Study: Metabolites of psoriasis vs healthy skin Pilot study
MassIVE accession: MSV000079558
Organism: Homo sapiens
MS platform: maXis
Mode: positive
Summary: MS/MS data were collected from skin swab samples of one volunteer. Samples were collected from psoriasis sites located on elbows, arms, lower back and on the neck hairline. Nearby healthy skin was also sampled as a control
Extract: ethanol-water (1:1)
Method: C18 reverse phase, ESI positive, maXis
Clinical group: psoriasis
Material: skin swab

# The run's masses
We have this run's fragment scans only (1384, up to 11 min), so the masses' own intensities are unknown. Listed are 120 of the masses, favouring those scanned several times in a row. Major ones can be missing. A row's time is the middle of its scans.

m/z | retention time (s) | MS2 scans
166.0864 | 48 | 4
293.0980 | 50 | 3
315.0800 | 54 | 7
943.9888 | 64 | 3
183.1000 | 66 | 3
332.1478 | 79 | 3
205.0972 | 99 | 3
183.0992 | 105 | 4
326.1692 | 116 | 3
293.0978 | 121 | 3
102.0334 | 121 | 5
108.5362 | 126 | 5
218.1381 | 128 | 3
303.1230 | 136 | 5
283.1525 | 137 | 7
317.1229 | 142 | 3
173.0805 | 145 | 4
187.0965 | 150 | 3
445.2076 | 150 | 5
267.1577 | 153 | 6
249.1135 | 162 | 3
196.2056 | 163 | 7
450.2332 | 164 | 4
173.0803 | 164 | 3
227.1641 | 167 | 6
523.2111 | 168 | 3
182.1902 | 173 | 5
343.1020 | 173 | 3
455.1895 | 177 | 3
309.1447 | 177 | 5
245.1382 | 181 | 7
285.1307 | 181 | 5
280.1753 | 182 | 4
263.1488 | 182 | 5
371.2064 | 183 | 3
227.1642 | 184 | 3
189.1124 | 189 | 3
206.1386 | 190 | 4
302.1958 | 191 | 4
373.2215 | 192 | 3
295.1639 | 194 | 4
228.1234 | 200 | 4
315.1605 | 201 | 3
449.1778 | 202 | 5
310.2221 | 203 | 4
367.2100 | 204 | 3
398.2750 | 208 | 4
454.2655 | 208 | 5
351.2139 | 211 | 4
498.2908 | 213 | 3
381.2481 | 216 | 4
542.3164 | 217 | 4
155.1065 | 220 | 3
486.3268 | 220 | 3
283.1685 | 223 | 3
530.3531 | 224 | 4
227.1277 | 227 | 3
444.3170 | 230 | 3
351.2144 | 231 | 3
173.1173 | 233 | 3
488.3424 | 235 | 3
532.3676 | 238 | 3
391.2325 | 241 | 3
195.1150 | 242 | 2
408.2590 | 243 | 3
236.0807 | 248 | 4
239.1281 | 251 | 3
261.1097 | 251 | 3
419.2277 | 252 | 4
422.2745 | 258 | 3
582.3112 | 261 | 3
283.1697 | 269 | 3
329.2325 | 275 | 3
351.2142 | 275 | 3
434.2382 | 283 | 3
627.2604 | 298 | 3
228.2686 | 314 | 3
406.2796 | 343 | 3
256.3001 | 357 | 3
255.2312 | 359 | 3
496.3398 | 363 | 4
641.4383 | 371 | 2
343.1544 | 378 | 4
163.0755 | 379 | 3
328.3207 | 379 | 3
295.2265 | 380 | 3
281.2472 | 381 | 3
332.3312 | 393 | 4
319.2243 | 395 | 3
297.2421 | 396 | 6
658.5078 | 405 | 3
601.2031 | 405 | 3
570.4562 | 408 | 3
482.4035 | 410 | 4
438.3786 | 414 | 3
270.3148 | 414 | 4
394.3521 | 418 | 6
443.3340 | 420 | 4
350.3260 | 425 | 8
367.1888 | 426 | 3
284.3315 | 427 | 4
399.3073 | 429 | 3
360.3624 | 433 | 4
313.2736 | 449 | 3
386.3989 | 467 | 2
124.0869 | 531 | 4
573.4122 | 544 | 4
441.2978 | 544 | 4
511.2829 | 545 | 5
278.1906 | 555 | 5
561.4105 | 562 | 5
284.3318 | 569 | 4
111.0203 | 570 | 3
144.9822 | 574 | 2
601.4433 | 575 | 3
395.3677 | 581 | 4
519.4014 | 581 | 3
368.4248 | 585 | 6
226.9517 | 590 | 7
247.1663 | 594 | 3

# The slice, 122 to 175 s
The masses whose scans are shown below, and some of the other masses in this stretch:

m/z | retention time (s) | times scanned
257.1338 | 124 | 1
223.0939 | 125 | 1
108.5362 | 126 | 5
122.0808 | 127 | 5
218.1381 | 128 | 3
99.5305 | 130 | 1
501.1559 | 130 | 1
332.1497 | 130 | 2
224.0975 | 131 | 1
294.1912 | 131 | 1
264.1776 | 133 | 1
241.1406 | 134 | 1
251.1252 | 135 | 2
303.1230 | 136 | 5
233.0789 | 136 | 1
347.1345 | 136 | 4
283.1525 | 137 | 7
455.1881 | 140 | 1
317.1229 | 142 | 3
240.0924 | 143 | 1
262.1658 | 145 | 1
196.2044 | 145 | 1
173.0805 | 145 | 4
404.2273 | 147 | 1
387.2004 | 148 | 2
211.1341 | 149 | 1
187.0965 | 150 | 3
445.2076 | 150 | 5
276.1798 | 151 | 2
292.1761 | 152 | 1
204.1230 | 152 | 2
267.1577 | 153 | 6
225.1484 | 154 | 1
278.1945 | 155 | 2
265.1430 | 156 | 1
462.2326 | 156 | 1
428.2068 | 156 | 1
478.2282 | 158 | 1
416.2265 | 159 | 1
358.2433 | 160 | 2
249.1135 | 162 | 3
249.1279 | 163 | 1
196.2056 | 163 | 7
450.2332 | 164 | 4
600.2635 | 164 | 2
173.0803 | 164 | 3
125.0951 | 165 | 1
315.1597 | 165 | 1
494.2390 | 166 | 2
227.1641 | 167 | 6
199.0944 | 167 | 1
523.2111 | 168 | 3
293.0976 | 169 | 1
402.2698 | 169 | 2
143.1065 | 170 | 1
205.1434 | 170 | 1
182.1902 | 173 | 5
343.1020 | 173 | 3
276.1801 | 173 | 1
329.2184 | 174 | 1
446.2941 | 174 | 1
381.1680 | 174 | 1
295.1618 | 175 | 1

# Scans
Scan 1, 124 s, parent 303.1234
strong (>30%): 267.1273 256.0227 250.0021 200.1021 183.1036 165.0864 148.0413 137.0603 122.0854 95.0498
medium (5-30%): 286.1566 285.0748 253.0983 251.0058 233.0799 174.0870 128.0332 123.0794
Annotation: Best ion formula, uncertain: C17H19O5+. Much of the strong signal is not assigned to this ion.

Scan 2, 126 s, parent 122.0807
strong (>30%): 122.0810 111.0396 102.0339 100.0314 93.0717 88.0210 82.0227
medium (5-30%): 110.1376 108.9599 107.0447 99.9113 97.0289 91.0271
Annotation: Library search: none. No confident formula.

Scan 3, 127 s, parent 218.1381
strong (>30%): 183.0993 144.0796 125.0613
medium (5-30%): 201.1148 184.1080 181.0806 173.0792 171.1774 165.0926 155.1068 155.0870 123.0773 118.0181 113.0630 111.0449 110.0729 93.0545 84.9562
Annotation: Ion formula C10H20NO4+; adduct and structure open. A better scan would help confirm this.

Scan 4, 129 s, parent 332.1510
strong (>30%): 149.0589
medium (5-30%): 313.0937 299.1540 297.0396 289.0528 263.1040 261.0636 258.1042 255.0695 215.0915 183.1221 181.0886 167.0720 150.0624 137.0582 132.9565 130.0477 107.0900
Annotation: Best ion formula, uncertain: C18H22NO5+. A better scan would help confirm this.

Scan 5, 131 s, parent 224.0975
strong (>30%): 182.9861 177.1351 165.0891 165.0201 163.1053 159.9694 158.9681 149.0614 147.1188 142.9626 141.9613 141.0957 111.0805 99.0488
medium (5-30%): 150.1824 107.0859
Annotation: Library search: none. No confident formula.

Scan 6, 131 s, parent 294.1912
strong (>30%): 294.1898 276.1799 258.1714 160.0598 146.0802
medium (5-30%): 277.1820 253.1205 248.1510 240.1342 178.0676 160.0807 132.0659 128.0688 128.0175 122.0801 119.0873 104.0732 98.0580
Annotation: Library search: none. No confident formula. Precursor loses H2O to 276.1799. Low-mass fragments fit 132.0659 C5H10NO3+.

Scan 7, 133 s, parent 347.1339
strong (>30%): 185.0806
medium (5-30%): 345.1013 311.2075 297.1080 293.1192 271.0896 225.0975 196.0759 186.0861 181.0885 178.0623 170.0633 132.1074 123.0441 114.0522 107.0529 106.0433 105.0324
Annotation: C15H23O9+; most likely C15H22O9 as [M+H]+. No structure assigned. Much of the strong signal is not assigned to this ion.

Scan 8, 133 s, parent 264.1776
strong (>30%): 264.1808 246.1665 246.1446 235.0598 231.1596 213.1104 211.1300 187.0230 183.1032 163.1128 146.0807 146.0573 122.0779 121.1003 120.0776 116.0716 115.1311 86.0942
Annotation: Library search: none. No confident formula. Precursor loses H2O to 246.1665.

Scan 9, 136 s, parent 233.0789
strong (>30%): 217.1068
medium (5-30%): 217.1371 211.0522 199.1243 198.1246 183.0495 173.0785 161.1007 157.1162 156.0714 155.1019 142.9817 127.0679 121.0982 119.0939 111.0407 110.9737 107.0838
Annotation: Best ion formula, uncertain: C11H14NaO4+. A better scan would help confirm this. Much of the strong signal is not assigned to this ion.

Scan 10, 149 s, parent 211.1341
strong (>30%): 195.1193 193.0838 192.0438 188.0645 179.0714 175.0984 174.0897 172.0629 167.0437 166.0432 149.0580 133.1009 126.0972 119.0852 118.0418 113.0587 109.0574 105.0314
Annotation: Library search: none. No confident formula. Low-mass fragments fit 133.1009 C10H13+, 119.0852 C9H11+.

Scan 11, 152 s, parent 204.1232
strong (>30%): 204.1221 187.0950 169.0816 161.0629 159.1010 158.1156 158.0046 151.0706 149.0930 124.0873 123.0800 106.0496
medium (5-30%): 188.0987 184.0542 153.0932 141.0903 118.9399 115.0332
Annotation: Ion formula C9H18NO4+; adduct and structure open.

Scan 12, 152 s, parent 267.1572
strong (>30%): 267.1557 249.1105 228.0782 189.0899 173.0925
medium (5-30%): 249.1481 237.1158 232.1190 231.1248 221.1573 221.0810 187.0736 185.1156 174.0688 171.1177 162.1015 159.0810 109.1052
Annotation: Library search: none. No confident formula. Precursor loses H2O + NH3 to 232.1190.

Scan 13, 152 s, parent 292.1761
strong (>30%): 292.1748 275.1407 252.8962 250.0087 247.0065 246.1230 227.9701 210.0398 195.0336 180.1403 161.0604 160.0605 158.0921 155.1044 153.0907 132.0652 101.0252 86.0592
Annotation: Best ion formula, uncertain: C13H26NO6+. Much of the strong signal is not assigned to this ion.

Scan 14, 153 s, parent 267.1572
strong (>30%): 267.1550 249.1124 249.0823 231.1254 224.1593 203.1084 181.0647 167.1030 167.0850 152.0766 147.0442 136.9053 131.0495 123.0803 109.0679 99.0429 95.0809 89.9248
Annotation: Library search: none. No confident formula. Low-mass fragments fit 123.0803 C8H11O+.

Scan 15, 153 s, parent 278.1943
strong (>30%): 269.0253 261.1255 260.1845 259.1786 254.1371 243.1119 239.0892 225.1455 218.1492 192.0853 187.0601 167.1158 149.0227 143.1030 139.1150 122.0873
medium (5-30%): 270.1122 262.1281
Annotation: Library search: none. No confident formula. Precursor loses H2O to 260.1845.

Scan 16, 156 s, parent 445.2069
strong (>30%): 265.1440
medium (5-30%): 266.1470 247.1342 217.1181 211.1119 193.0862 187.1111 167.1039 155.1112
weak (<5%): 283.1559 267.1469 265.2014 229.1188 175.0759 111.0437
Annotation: [M+H]+ of C21H32O10; a weak lead is dihydrophaseic acid 4-O-glucoside, CC(C=CC1(O)C2(C)COC1(C)CC(OC1OC(CO)C(O)C(O)C1O)C2)=CC(=O)O or something close to it. A better scan would help confirm this. (p = 0.59).
Peaks:
- 111.0437 = C6H7O2+
- 175.0759 = C11H11O2+
- 187.1111 = C13H15O+
- 193.0862 = C11H13O3+
- 211.1119 = C15H15O+
- 265.1440 = C15H21O4+
- 265.2014 = C13H29O5+

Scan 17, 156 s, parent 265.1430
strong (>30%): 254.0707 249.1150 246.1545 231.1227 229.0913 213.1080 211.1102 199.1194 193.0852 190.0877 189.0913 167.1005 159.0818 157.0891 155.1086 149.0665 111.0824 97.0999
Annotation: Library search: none. No confident formula. Precursor loses 3 H2O to 211.1102.

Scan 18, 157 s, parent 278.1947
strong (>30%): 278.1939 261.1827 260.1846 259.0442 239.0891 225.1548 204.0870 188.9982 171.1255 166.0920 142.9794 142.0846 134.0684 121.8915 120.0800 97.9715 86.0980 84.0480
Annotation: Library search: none. No confident formula. Precursor loses H2O to 260.1846.

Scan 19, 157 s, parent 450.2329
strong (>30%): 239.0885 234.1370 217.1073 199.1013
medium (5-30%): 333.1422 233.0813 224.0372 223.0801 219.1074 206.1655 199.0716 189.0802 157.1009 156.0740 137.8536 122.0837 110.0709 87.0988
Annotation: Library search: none. No confident formula. Low-mass fragments fit 157.1009 C12H13+, 110.0709 C5H8N3+.

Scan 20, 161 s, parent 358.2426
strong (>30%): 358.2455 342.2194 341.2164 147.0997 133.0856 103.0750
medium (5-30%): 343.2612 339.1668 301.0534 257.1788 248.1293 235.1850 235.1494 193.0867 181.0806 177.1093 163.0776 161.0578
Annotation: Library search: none. No confident formula. Precursor loses NH3 to 341.2164.

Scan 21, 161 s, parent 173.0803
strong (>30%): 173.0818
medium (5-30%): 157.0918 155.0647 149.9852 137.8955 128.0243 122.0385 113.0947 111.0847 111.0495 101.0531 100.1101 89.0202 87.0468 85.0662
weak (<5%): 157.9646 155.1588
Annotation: Best ion formula, uncertain: C8H13O4+. A better scan would help confirm this. Much of the strong signal is not assigned to this ion.

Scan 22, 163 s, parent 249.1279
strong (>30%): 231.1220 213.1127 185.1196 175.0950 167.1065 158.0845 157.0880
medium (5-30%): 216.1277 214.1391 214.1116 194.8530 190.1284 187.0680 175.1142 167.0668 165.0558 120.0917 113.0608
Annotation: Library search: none. No confident formula.

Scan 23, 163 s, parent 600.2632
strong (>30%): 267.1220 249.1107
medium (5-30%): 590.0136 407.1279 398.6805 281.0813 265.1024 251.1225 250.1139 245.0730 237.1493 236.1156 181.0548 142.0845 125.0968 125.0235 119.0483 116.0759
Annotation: Best ion formula, uncertain: C28H42NO13+.

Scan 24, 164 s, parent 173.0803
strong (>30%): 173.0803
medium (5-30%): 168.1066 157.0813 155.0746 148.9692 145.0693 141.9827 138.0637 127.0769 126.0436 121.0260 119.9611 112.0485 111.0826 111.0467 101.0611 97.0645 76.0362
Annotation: Best ion formula, uncertain: C8H13O4+. A better scan would help confirm this.

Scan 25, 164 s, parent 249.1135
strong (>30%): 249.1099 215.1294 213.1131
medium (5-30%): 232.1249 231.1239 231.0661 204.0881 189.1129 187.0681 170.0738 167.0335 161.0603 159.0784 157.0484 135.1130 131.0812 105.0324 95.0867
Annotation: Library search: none. No confident formula.

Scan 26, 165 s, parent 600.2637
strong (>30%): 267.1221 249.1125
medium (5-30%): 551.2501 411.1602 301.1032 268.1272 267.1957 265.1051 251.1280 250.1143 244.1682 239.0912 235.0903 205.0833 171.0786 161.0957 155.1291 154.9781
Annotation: Likely Lyoniresinol 9'-glucoside, COc1cc(C2c3c(cc(OC)c(O)c3OC)CC(CO)C2COC2OC(CO)C(O)C(O)C2O)cc(OC)c1O or a close isomer (C28H38O13, [M+NH4]+). (p = 0.90). Likely class: Lignan glycosides.
Peaks:
- 161.0957 = C11H13O+
- 239.0912 = C12H15O5+
- 249.1125 = C14H17O4+
- 251.1280 = C14H19O4+
- 267.1221 = C14H19O5+
- 267.1957 = C16H27O3+
Possible structures for C28H38O13 [M+NH4]+ (probability):
- 24% Lyoniresinol 9'-glucoside, COc1cc(C2c3c(cc(OC)c(O)c3OC)CC(CO)C2COC2OC(CO)C(O)C(O)C2O)cc(OC)c1O
- 9% Lyoniresinol 9-glucoside, COc1cc(C2c3c(cc(OC)c(O)c3OC)CC(COC3OC(CO)C(O)C(O)C3O)C2CO)cc(OC)c1O
- 4% COc1cc(C2c3c(cc(OC)c(OC)c3O)CC(COC3OC(CO)C(O)C(O)C3O)C2CO)cc(O)c1OC
- 63% something else

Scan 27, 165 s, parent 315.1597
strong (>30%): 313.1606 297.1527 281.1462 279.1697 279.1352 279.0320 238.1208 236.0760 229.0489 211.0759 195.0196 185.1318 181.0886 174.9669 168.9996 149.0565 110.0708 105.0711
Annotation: Best ion formula, uncertain: C19H23O4+. Much of the strong signal is not assigned to this ion.

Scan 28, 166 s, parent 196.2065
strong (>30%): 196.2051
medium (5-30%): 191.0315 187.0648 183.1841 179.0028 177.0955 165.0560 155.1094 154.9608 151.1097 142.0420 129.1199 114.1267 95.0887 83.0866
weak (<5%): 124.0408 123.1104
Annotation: Best ion formula, uncertain: C13H26N+.

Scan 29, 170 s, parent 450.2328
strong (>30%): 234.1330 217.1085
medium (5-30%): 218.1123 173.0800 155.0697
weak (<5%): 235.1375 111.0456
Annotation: Ion formula C20H36NO10+; adduct and structure open. Another ion of the same compound would help confirm this.

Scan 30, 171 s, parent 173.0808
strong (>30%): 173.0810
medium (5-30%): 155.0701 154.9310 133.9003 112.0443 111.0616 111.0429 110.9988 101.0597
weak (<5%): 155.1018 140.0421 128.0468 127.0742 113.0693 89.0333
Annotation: Ion formula C8H13O4+; adduct and structure open. May be an in-source fragment.

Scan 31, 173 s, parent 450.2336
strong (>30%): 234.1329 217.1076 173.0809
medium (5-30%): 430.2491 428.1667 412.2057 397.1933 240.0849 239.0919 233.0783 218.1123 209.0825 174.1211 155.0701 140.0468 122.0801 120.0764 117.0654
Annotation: Best ion formula, uncertain: C20H36NO10+. (p = 0.57).
Peaks:
- 122.0801 = C4H12NO3+
- 155.0701 = C8H11O3+
- 173.0809 = C8H13O4+
- 217.1076 = C10H17O5+
- 234.1329 = C10H20NO5+
- 239.0919 = C12H15O5+

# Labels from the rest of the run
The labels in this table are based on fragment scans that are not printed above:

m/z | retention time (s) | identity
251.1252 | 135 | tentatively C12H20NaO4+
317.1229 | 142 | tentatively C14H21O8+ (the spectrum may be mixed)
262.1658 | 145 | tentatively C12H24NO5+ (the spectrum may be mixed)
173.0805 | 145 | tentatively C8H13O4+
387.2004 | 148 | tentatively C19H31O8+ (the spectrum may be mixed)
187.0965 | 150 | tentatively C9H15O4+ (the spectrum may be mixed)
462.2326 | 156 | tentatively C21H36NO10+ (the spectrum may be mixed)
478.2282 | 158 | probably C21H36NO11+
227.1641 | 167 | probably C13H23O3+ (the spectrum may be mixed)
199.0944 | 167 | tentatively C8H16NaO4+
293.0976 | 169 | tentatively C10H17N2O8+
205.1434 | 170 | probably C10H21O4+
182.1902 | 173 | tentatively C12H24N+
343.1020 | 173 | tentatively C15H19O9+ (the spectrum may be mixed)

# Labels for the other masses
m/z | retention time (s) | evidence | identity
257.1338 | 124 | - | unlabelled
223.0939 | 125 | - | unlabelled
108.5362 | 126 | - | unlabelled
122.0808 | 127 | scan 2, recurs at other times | unlabelled (perhaps background, or a peak's tail)
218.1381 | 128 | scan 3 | probably C10H20NO4+
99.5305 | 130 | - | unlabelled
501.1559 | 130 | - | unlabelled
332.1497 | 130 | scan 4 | tentatively C18H22NO5+
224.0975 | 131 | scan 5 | unlabelled
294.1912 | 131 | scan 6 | unlabelled
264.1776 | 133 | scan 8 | unlabelled
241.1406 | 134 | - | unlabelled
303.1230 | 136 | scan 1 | tentatively C17H19O5+ (the spectrum may be mixed)
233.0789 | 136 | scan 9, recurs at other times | tentatively C11H14NaO4+ (the spectrum may be mixed) (perhaps background, or a peak's tail)
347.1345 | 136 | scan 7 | probably C15H22O9 [M+H]+ (the spectrum may be mixed)
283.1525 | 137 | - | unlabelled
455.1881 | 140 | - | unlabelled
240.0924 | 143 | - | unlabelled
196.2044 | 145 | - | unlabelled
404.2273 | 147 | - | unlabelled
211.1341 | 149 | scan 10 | unlabelled
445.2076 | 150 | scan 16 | tentatively dihydrophaseic acid 4-O-glucoside or an isomer, C21H32O10 [M+H]+
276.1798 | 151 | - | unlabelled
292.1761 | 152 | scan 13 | tentatively C13H26NO6+ (the spectrum may be mixed)
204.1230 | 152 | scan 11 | probably C9H18NO4+
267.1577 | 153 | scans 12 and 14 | unlabelled
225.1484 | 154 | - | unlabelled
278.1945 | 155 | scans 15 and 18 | unlabelled
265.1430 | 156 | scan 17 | unlabelled
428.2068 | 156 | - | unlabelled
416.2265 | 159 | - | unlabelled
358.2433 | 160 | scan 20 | unlabelled
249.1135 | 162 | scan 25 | unlabelled
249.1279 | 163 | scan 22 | unlabelled
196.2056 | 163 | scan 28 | tentatively C13H26N+
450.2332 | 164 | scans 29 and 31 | probably C20H36NO10+
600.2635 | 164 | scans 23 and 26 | likely Lyoniresinol 9'-glucoside or an isomer, C28H38O13 [M+NH4]+
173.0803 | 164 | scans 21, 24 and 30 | tentatively C8H13O4+ (the spectrum may be mixed)
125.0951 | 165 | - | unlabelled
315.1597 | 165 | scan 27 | tentatively C19H23O4+ (the spectrum may be mixed)
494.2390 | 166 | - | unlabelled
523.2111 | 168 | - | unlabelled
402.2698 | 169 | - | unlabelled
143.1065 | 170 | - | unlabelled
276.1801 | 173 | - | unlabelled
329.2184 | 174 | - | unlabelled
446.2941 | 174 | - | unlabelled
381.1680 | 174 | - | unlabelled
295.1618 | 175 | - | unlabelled